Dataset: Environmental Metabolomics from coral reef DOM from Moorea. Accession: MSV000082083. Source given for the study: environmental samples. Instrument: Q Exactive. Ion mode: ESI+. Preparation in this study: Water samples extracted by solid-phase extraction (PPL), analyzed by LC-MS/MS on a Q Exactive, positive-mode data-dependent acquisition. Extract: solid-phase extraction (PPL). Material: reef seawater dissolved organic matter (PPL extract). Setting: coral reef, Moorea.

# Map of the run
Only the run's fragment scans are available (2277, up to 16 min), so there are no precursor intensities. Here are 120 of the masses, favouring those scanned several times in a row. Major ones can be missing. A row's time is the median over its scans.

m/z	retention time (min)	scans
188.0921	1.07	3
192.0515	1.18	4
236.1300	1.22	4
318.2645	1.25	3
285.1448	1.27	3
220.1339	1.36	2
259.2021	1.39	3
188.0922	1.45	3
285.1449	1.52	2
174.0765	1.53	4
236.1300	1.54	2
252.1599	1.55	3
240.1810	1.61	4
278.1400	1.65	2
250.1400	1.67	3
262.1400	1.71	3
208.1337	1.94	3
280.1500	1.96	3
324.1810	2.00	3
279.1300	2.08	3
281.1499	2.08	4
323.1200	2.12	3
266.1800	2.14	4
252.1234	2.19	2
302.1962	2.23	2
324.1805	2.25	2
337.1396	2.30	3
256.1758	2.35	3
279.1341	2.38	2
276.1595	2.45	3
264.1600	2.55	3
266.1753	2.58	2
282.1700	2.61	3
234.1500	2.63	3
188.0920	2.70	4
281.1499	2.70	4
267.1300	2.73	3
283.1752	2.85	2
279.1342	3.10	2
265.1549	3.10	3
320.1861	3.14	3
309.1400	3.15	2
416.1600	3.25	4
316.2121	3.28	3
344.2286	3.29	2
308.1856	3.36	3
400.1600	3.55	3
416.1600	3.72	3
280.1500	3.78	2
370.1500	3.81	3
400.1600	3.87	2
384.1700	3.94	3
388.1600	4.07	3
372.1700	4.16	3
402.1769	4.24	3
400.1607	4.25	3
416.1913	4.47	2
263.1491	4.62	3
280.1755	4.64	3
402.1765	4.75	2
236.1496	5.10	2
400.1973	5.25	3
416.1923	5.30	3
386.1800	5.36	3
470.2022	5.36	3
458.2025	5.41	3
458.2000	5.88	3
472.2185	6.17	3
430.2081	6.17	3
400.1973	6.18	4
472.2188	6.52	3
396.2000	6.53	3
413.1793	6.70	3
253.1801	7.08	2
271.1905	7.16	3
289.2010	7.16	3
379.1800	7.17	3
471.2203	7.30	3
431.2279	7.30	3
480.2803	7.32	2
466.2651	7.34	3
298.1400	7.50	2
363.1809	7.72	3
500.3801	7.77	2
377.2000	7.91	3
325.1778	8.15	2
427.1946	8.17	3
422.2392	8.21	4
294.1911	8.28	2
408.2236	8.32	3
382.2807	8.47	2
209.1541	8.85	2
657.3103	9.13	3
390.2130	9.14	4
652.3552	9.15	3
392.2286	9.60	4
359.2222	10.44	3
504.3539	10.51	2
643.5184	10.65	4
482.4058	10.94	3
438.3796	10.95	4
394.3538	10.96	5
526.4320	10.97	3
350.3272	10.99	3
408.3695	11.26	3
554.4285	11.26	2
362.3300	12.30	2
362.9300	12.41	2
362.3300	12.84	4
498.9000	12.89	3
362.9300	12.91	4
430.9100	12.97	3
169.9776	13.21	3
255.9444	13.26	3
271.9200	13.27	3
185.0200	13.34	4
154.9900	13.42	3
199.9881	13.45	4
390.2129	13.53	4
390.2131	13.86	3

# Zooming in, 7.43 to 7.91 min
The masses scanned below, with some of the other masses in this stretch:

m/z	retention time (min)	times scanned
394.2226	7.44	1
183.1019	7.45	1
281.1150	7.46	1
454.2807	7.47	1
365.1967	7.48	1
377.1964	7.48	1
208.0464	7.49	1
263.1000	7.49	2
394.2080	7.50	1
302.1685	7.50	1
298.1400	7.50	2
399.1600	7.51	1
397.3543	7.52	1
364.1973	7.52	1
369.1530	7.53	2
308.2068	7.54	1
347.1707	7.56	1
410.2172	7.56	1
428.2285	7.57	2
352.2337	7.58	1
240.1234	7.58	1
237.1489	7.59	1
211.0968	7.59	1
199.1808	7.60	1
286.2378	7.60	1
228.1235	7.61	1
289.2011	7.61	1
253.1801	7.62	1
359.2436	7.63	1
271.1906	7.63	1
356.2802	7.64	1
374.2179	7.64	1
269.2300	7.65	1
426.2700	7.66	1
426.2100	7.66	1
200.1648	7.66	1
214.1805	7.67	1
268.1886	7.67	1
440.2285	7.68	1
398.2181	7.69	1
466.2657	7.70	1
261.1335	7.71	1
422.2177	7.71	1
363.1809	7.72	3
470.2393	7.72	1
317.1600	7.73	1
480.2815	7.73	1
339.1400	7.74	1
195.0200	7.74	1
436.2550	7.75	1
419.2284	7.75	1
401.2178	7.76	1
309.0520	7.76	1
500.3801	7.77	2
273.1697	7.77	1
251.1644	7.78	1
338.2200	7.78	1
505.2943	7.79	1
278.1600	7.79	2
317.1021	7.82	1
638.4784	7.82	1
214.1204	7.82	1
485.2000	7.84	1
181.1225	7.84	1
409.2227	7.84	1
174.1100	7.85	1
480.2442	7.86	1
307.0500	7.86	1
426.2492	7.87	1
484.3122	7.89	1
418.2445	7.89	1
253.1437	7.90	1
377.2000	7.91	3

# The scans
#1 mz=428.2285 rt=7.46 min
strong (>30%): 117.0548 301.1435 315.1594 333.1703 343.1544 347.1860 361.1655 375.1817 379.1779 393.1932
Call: Likely formula C21H30O8 ([M+NH4]+, ion C21H34NO8+).
Assigned peaks: 117.0548 C5H9O3+; 301.1435 C18H21O4+; 315.1594 C19H23O4+; 333.1703 C19H25O5+; 343.1544 C20H23O5+; 347.1860 C20H27O5+; 361.1655 C20H25O6+; 375.1817 C21H27O6+

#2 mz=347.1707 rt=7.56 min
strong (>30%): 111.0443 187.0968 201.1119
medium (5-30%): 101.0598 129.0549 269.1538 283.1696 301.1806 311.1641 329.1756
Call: Likely formula C16H26O8 ([M+H]+, ion C16H27O8+).
Assigned peaks: 101.0598 C5H9O2+; 111.0443 C6H7O2+; 129.0549 C6H9O3+; 187.0968 C9H15O4+; 201.1119 C10H17O4+

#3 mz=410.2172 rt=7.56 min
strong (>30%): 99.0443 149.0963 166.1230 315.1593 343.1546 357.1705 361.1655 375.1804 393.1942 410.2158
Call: The ion is C21H32NO7+.
Assigned peaks: 99.0443 C5H7O2+; 149.0963 C10H13O+; 166.1230 C10H16NO+; 315.1593 C19H23O4+; 343.1546 C20H23O5+; 357.1705 C21H25O5+; 361.1655 C20H25O6+; 375.1804 C21H27O6+; 410.2158 C21H32NO7+ precursor

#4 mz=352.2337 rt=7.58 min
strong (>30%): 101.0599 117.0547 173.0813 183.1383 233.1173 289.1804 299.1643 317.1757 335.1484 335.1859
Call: Tentatively O=C(O)CCCCCCCCC(=O)OCCOCCOCCO or a related isomer (C16H30O7, [M+NH4]+). A better scan would help confirm this.
Assigned peaks: 101.0599 C5H9O2+; 117.0547 C5H9O3+; 173.0813 C8H13O4+; 183.1383 C11H19O2+
Structure candidates for C16H30O7 [M+NH4]+, most likely first: 0.22 O=C(O)CCCCCCCCC(=O)OCCOCCOCCO; 0.04 COCCOC(=O)CCCCCCCC(=O)OCCOCCO (in silico); 0.74 not listed

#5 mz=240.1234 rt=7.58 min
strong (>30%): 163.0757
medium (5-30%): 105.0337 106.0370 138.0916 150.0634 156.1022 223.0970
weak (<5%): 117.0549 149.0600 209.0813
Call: The ion is C12H18NO4+.
Assigned peaks: 105.0337 C7H5O+; 156.1022 C8H14NO2+; 163.0757 C10H11O2+; 223.0970 C12H15O4+

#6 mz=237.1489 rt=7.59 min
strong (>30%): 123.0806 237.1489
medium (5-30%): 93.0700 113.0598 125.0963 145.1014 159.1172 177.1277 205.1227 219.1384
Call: Likely formula C14H20O3 ([M+H]+, ion C14H21O3+).
Assigned peaks: 93.0700 C7H9+; 113.0598 C6H9O2+; 123.0806 C8H11O+; 125.0963 C8H13O+; 145.1014 C11H13+; 159.1172 C12H15+; 177.1277 C12H17O+; 205.1227 C13H17O2+; 219.1384 C14H19O2+; 237.1489 C14H21O3+ precursor

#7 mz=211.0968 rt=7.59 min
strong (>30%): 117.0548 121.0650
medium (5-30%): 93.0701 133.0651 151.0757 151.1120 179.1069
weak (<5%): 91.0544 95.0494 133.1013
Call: The ion is C11H15O4+.
Assigned peaks: 91.0544 C7H7+; 93.0701 C7H9+; 117.0548 C5H9O3+; 121.0650 C8H9O+; 133.0651 C9H9O+; 133.1013 C10H13+; 151.0757 C9H11O2+

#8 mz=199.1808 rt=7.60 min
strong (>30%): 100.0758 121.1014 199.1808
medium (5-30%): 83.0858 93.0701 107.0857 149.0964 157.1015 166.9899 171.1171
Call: Likely formula C11H22N2O ([M+H]+, ion C11H23N2O+).
Assigned peaks: 83.0858 C6H11+; 93.0701 C7H9+; 100.0758 C5H10NO+; 107.0857 C8H11+; 121.1014 C9H13+; 199.1808 C11H23N2O+ precursor

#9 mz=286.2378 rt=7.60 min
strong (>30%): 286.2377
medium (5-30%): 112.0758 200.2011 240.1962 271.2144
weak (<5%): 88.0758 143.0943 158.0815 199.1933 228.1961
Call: Tentative composition C16H32NO3+.
Assigned peaks: 88.0758 C4H10NO+; 112.0758 C6H10NO+; 158.0815 C7H12NO3+; 200.2011 C12H26NO+; 228.1961 C13H26NO2+; 240.1962 C14H26NO2+; 286.2377 C16H32NO3+ precursor

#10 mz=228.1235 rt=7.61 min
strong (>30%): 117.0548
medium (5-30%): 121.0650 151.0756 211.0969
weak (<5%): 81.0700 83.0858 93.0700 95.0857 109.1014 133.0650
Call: The ion is C11H18NO4+.
Assigned peaks: 117.0548 C5H9O3+; 121.0650 C8H9O+; 133.0650 C9H9O+; 151.0756 C9H11O2+; 211.0969 C11H15O4+

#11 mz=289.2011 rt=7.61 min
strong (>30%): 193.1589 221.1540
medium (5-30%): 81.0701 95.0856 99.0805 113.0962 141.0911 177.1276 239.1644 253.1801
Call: Likely formula C15H28O5 ([M+H]+, ion C15H29O5+).
Assigned peaks: 81.0701 C6H9+; 95.0856 C7H11+; 99.0805 C6H11O+; 113.0962 C7H13O+; 141.0911 C8H13O2+; 177.1276 C12H17O+; 193.1589 C13H21O+; 221.1540 C14H21O2+; 239.1644 C14H23O3+; 253.1801 C15H25O3+

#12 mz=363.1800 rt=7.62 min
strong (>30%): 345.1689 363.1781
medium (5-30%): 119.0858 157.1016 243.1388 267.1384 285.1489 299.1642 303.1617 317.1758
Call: Neutral losses: H2O to 345.1689, CH2O2 + H2O to 299.1642. Small ions: 157.1016 C12H13+, 119.0858 C9H11+.

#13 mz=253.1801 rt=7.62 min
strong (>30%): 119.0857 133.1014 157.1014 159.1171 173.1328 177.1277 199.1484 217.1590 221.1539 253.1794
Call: Appears at about the same time as scan 11, and together they fit one molecule, C15H28O5, as [M+H]+ there and [M+H-2H2O]+ here. The ion is then C15H25O3+.
Assigned peaks: 119.0857 C9H11+; 133.1014 C10H13+; 157.1014 C12H13+; 159.1171 C12H15+; 173.1328 C13H17+; 177.1277 C12H17O+; 199.1484 C15H19+; 217.1590 C15H21O+; 221.1539 C14H21O2+; 253.1794 C15H25O3+ precursor

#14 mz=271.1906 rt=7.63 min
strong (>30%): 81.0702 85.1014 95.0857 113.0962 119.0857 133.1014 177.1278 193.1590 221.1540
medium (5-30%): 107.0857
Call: Likely formula C15H26O4 ([M+H]+, ion C15H27O4+).
Assigned peaks: 81.0702 C6H9+; 85.1014 C6H13+; 95.0857 C7H11+; 107.0857 C8H11+; 113.0962 C7H13O+; 119.0857 C9H11+; 133.1014 C10H13+; 177.1278 C12H17O+; 193.1590 C13H21O+; 221.1540 C14H21O2+

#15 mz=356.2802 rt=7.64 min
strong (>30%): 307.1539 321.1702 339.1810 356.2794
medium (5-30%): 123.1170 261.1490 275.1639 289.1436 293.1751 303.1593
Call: The ion is C20H38NO4+. A better scan would help confirm this. Much of the strong signal is not assigned to this ion.

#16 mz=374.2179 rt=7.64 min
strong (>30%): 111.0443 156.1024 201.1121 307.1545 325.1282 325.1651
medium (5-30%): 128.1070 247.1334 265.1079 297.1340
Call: Tentative composition C18H32NO7+.
Assigned peaks: 111.0443 C6H7O2+; 156.1024 C8H14NO2+; 201.1121 C10H17O4+; 247.1334 C15H19O3+; 297.1340 C15H21O6+; 307.1545 C17H23O5+; 325.1651 C17H25O6+

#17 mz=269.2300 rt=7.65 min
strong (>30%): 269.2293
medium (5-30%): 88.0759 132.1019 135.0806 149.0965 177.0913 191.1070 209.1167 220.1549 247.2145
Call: Small ions: 88.0759 C4H10NO+.

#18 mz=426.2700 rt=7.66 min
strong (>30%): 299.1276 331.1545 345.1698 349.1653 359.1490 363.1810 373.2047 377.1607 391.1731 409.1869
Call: Unknown.

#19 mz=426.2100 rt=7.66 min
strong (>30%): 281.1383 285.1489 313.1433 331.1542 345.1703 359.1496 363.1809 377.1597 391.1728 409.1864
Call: Neutral losses: H2O + NH3 to 391.1728.

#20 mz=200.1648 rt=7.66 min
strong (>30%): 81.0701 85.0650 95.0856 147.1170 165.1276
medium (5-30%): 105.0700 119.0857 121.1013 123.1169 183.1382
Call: The ion is C11H22NO2+.
Assigned peaks: 81.0701 C6H9+; 85.0650 C5H9O+; 95.0856 C7H11+; 105.0700 C8H9+; 119.0857 C9H11+; 121.1013 C9H13+; 123.1169 C9H15+; 147.1170 C11H15+; 165.1276 C11H17O+; 183.1382 C11H19O2+

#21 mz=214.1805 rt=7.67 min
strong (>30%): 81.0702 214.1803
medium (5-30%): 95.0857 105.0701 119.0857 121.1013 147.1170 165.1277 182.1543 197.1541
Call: The ion is C12H24NO2+.
Assigned peaks: 81.0702 C6H9+; 95.0857 C7H11+; 105.0701 C8H9+; 119.0857 C9H11+; 121.1013 C9H13+; 147.1170 C11H15+; 165.1277 C11H17O+; 182.1543 C11H20NO+; 197.1541 C12H21O2+; 214.1803 C12H24NO2+ precursor

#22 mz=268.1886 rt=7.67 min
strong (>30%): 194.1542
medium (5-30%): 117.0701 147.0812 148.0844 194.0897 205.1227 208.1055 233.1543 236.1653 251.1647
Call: Unknown.

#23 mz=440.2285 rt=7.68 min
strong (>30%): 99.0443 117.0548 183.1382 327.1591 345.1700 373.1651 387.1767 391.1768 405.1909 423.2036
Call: Likely formula C22H30O8 ([M+NH4]+, ion C22H34NO8+).
Assigned peaks: 99.0443 C5H7O2+; 117.0548 C5H9O3+; 183.1382 C11H19O2+; 327.1591 C20H23O4+; 345.1700 C20H25O5+; 373.1651 C21H25O6+; 391.1768 C21H27O7+; 405.1909 C22H29O7+; 423.2036 C22H31O8+

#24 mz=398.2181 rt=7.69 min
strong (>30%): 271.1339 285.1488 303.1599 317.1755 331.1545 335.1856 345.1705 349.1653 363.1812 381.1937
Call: Likely formula C20H28O7 ([M+NH4]+, ion C20H32NO7+).
Assigned peaks: 271.1339 C17H19O3+; 285.1488 C18H21O3+; 303.1599 C18H23O4+; 317.1755 C19H25O4+; 331.1545 C19H23O5+; 335.1856 C19H27O5+; 345.1705 C20H25O5+; 349.1653 C19H25O6+; 363.1812 C20H27O6+

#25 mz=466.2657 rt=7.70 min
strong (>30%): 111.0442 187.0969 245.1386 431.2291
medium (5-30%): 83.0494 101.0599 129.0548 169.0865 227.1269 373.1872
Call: Likely formula C21H36O10 ([M+NH4]+, ion C21H40NO10+).
Assigned peaks: 83.0494 C5H7O+; 101.0599 C5H9O2+; 111.0442 C6H7O2+; 129.0548 C6H9O3+; 169.0865 C9H13O3+; 187.0969 C9H15O4+; 245.1386 C12H21O5+; 373.1872 C18H29O8+; 431.2291 C21H35O9+

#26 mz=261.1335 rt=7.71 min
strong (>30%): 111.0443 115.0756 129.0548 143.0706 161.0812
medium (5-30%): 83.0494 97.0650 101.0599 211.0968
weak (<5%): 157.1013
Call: Likely formula C12H20O6 ([M+H]+, ion C12H21O6+).
Assigned peaks: 83.0494 C5H7O+; 97.0650 C6H9O+; 101.0599 C5H9O2+; 111.0443 C6H7O2+; 115.0756 C6H11O2+; 129.0548 C6H9O3+; 143.0706 C7H11O3+; 161.0812 C7H13O4+; 211.0968 C11H15O4+

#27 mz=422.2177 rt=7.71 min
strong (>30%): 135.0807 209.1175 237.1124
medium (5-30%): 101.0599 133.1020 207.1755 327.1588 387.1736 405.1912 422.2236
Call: Likely formula C22H28O7 ([M+NH4]+, ion C22H32NO7+). Likely class: Benzene and substituted derivatives.
Assigned peaks: 101.0599 C5H9O2+; 133.1020 C10H13+; 135.0807 C9H11O+; 207.1755 C14H23O+; 209.1175 C12H17O3+; 237.1124 C13H17O4+; 327.1588 C20H23O4+; 405.1912 C22H29O7+

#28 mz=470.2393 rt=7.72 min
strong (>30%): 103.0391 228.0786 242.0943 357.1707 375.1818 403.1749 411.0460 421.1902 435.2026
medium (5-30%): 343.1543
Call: Tentative composition C23H36NO9+.
Assigned peaks: 103.0391 C4H7O3+; 228.0786 C14H12O3+•; 242.0943 C15H14O3+•; 343.1543 C20H23O5+; 357.1707 C21H25O5+; 375.1818 C21H27O6+; 403.1749 C22H27O7+; 435.2026 C23H31O8+

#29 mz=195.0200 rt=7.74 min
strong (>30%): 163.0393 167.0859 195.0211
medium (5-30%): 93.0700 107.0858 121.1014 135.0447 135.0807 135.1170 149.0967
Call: No annotation.

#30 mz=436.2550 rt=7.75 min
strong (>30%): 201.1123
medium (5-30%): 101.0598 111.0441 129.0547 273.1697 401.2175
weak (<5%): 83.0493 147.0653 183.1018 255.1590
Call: The ion is C20H38NO9+. Likely class: Hydroxy acids and derivatives.
Assigned peaks: 101.0598 C5H9O2+; 111.0441 C6H7O2+; 129.0547 C6H9O3+; 147.0653 C6H11O4+; 201.1123 C10H17O4+; 273.1697 C14H25O5+; 401.2175 C20H33O8+

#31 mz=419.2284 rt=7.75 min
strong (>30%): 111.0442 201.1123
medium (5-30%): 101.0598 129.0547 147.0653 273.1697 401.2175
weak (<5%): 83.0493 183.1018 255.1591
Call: Likely (AA-BD)2 linear, O=C(O)CCCCC(=O)OCCCCOC(=O)CCCCC(=O)OCCCCO or a close isomer (C20H34O9, [M+H]+).
Assigned peaks: 83.0493 C5H7O+; 101.0598 C5H9O2+; 111.0442 C6H7O2+; 129.0547 C6H9O3+; 147.0653 C6H11O4+; 183.1018 C10H15O3+; 201.1123 C10H17O4+; 273.1697 C14H25O5+; 401.2175 C20H33O8+
Structure candidates for C20H34O9 [M+H]+, most likely first: 0.18 (AA-BD)2 linear, O=C(O)CCCCC(=O)OCCCCOC(=O)CCCCC(=O)OCCCCO; 0.82 not listed

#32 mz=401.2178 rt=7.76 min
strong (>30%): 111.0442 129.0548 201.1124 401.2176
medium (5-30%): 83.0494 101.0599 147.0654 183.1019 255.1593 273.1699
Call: Elutes with scan 31, and together they fit one molecule, C20H34O9, as [M+H]+ there and [M+H-H2O]+ here. That would make the ion C20H33O8+.
Assigned peaks: 83.0494 C5H7O+; 101.0599 C5H9O2+; 111.0442 C6H7O2+; 129.0548 C6H9O3+; 147.0654 C6H11O4+; 183.1019 C10H15O3+; 201.1124 C10H17O4+; 255.1593 C14H23O4+; 273.1699 C14H25O5+; 401.2176 C20H33O8+ precursor

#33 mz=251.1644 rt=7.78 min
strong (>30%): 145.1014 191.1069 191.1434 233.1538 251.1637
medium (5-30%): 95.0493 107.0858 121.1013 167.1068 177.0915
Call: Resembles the [M+H-H2O]+ spectrum of artemisinin (CC1CCC2C(C)C(=O)OC3OC4(C)CCC1C32OO4, m/z 265.1434); the precursor differs by +H2 -O. (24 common, 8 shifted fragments) That gives C15H23O3+. The scaffold is a hypothesis.
Assigned peaks: 95.0493 C6H7O+; 107.0858 C8H11+; 121.1013 C9H13+; 145.1014 C11H13+; 177.0915 C11H13O2+; 191.1069 C12H15O2+; 191.1434 C13H19O+; 233.1538 C15H21O2+; 251.1637 C15H23O3+ precursor

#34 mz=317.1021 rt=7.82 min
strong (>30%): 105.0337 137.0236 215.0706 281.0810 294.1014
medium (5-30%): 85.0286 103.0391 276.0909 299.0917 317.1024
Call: Likely formula C17H16O6 ([M+H]+, ion C17H17O6+).
Assigned peaks: 85.0286 C4H5O2+; 103.0391 C4H7O3+; 105.0337 C7H5O+; 137.0236 C7H5O3+; 215.0706 C13H11O3+; 281.0810 C17H13O4+; 299.0917 C17H15O5+; 317.1024 C17H17O6+ precursor

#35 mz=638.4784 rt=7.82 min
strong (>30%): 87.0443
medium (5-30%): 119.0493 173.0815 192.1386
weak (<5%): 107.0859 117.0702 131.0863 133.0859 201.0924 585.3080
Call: Candidate ion formulas, none certain: C40H64NO5+ 0.83; C33H69NO8P+ 0.10. Under C40H64NO5+: assigned ions: 192.1386 C12H18NO+, 173.0815 C8H13O4+, 119.0493 C8H7O+, 107.0859 C8H11+, 87.0443 C4H7O2+.

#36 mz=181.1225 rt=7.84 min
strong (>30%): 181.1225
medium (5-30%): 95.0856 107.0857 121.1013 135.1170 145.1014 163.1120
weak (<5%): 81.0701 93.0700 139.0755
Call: Dihydroactinidiolide, C11H16O2, [M+H]+, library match (level 2). SMILES CC1(C)CCCC2(C)OC(=O)C=C12 A positional isomer or stereoisomer could give the same spectrum.
Assigned peaks: 81.0701 C6H9+; 93.0700 C7H9+; 95.0856 C7H11+; 107.0857 C8H11+; 121.1013 C9H13+; 135.1170 C10H15+; 139.0755 C8H11O2+; 145.1014 C11H13+; 163.1120 C11H15O+; 181.1225 C11H17O2+ precursor

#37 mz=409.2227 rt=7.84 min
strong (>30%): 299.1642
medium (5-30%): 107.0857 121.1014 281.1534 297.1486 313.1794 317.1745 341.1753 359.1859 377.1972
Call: Likely formula C22H32O7 ([M+H]+, ion C22H33O7+).
Assigned peaks: 107.0857 C8H11+; 121.1014 C9H13+; 281.1534 C19H21O2+; 297.1486 C19H21O3+; 299.1642 C19H23O3+; 313.1794 C20H25O3+; 317.1745 C19H25O4+; 341.1753 C21H25O4+; 359.1859 C21H27O5+; 377.1972 C21H29O6+

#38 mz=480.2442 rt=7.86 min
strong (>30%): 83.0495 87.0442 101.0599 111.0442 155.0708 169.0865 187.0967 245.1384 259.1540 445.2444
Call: Likely formula C21H34O11 ([M+NH4]+, ion C21H38NO11+).
Assigned peaks: 83.0495 C5H7O+; 87.0442 C4H7O2+; 101.0599 C5H9O2+; 111.0442 C6H7O2+; 155.0708 C8H11O3+; 169.0865 C9H13O3+; 187.0967 C9H15O4+; 245.1384 C12H21O5+; 259.1540 C13H23O5+

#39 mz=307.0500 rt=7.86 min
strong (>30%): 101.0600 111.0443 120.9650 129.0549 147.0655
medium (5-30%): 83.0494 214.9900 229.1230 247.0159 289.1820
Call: Small ions: 147.0655 C6H11O4+, 129.0549 C6H9O3+, 111.0443 C6H7O2+, 101.0600 C5H9O2+, 83.0494 C5H7O+.

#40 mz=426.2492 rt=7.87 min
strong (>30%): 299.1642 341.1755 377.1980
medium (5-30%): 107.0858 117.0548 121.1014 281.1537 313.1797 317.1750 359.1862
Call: Elutes with scan 37, and the two masses fit one molecule, C22H32O7, as [M+H]+ there and [M+NH4]+ here. That would make the ion C22H36NO7+.
Assigned peaks: 107.0858 C8H11+; 117.0548 C5H9O3+; 121.1014 C9H13+; 281.1537 C19H21O2+; 299.1642 C19H23O3+; 313.1797 C20H25O3+; 317.1750 C19H25O4+; 341.1755 C21H25O4+; 359.1862 C21H27O5+; 377.1980 C21H29O6+

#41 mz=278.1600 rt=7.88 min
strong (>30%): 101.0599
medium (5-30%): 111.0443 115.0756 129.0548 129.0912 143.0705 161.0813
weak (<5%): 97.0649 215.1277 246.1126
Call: Elutes with scan 26, and the two masses fit one molecule, C12H20O6, as [M+H]+ there and [M+NH4]+ here. The ion is then C12H24NO6+.
Assigned peaks: 101.0599 C5H9O2+; 111.0443 C6H7O2+; 115.0756 C6H11O2+; 129.0548 C6H9O3+; 129.0912 C7H13O2+; 143.0705 C7H11O3+; 161.0813 C7H13O4+

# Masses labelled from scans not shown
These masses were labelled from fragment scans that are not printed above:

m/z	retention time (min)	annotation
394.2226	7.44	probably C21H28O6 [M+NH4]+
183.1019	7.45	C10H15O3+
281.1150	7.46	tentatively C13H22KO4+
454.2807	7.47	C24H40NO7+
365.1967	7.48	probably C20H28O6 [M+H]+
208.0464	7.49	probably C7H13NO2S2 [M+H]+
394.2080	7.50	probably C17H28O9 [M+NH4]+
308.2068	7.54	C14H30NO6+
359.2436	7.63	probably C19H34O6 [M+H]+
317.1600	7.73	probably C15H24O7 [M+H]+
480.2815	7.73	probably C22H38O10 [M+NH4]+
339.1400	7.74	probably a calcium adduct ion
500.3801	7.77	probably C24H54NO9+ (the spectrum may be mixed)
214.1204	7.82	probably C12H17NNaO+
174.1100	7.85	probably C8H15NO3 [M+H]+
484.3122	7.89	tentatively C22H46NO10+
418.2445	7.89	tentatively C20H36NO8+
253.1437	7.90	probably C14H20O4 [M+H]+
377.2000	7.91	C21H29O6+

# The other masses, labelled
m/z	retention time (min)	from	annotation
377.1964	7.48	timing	probably [M+H]+ of the molecule that gives 394.2226 (C21H28O6)
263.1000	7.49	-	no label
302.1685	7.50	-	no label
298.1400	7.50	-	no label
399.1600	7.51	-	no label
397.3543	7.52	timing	probably [2M+H]+ of the molecule that gives 199.1808 (C11H22N2O)
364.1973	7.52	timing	probably [M+NH4]+ of the molecule that gives 347.1707 (C16H26O8)
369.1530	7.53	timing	probably [M+Na]+ of the molecule that gives 347.1707 (C16H26O8)
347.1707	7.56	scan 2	probably C16H26O8 [M+H]+
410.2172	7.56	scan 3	C21H32NO7+
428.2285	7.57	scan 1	probably C21H30O8 [M+NH4]+
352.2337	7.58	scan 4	tentatively O=C(O)CCCCCCCCC(=O)OCCOCCOCCO or an isomer, C16H30O7 [M+NH4]+, usually a lab contaminant
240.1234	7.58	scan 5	C12H18NO4+
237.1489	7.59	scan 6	probably C14H20O3 [M+H]+
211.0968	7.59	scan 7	C11H15O4+
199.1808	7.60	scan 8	probably C11H22N2O [M+H]+
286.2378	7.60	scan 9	tentatively C16H32NO3+
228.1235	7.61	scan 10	C11H18NO4+
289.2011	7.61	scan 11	probably C15H28O5 [M+H]+
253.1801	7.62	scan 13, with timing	probably [M+H-2H2O]+ of the molecule that gives 289.2011 (C15H28O5)
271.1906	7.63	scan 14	probably C15H26O4 [M+H]+
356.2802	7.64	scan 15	probably C20H38NO4+ (the spectrum may be mixed)
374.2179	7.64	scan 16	tentatively C18H32NO7+
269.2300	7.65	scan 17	no label
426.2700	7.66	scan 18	no label
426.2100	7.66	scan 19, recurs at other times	no label (perhaps background, or a peak's tail)
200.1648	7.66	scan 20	C11H22NO2+
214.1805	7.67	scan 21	C12H24NO2+
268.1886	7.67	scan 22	no label
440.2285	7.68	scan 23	probably C22H30O8 [M+NH4]+
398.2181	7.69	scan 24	probably C20H28O7 [M+NH4]+
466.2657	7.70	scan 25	probably C21H36O10 [M+NH4]+
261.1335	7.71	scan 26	probably C12H20O6 [M+H]+
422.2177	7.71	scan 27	probably C22H28O7 [M+NH4]+
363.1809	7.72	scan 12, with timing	probably [M+H-H2O]+ of the molecule that gives 398.2181 (C20H28O7)
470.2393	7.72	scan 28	tentatively C23H36NO9+
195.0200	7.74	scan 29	no label
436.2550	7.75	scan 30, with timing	probably [M+NH4]+ of the molecule that gives 419.2284 (likely (AA-BD)2 linear or an isomer), usually a lab contaminant
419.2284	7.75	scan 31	likely (AA-BD)2 linear or an isomer, C20H34O9 [M+H]+, usually a lab contaminant
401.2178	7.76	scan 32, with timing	probably [M+H-H2O]+ of the molecule that gives 419.2284 (likely (AA-BD)2 linear or an isomer), usually a lab contaminant
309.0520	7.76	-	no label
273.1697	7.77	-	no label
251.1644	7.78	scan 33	C15H23O3+
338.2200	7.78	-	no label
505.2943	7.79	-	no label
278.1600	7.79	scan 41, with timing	probably [M+NH4]+ of the molecule that gives 261.1335 (C12H20O6)
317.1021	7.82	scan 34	probably C17H16O6 [M+H]+
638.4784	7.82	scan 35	no label
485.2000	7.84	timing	probably [M+Na]+ of the molecule that gives 480.2442 (C21H34O11)
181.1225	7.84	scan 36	putatively Dihydroactinidiolide, C11H16O2 [M+H]+
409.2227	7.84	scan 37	probably C22H32O7 [M+H]+
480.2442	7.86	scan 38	probably C21H34O11 [M+NH4]+
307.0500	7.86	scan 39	no label
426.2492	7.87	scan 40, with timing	probably [M+NH4]+ of the molecule that gives 409.2227 (C22H32O7)

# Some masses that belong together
- At 7.44 min, 2 masses probably come from one molecule, C21H28O6: 394.2226 [M+NH4]+ and 377.1964 [M+H]+.
- At 7.56 min, 3 masses probably come from one molecule, C16H26O8: 347.1707 [M+H]+, 369.1530 [M+Na]+ and 364.1973 [M+NH4]+.
- At 7.60 min, 2 masses probably come from one molecule, C11H22N2O: 199.1808 [M+H]+ and 397.3543 [2M+H]+.
- At 7.61 min, 2 masses probably come from one molecule, C15H28O5: 289.2011 [M+H]+ and 253.1801 [M+H-2H2O]+.
- At 7.69 min, 2 masses probably come from one molecule, C20H28O7: 398.2181 [M+NH4]+ and 363.1809 [M+H-H2O]+.
- At 7.71 min, 2 masses probably come from one molecule, C12H20O6: 261.1335 [M+H]+ and 278.1600 [M+NH4]+.
- At 7.75 min, 3 masses probably come from one molecule, likely (AA-BD)2 linear or an isomer (C20H34O9), usually a lab contaminant: 419.2284 [M+H]+, 436.2550 [M+NH4]+ and 401.2178 [M+H-H2O]+.
- At 7.84 min, 2 masses probably come from one molecule, C22H32O7: 409.2227 [M+H]+ and 426.2492 [M+NH4]+.
- At 7.86 min, 2 masses probably come from one molecule, C21H34O11: 480.2442 [M+NH4]+ and 485.2000 [M+Na]+.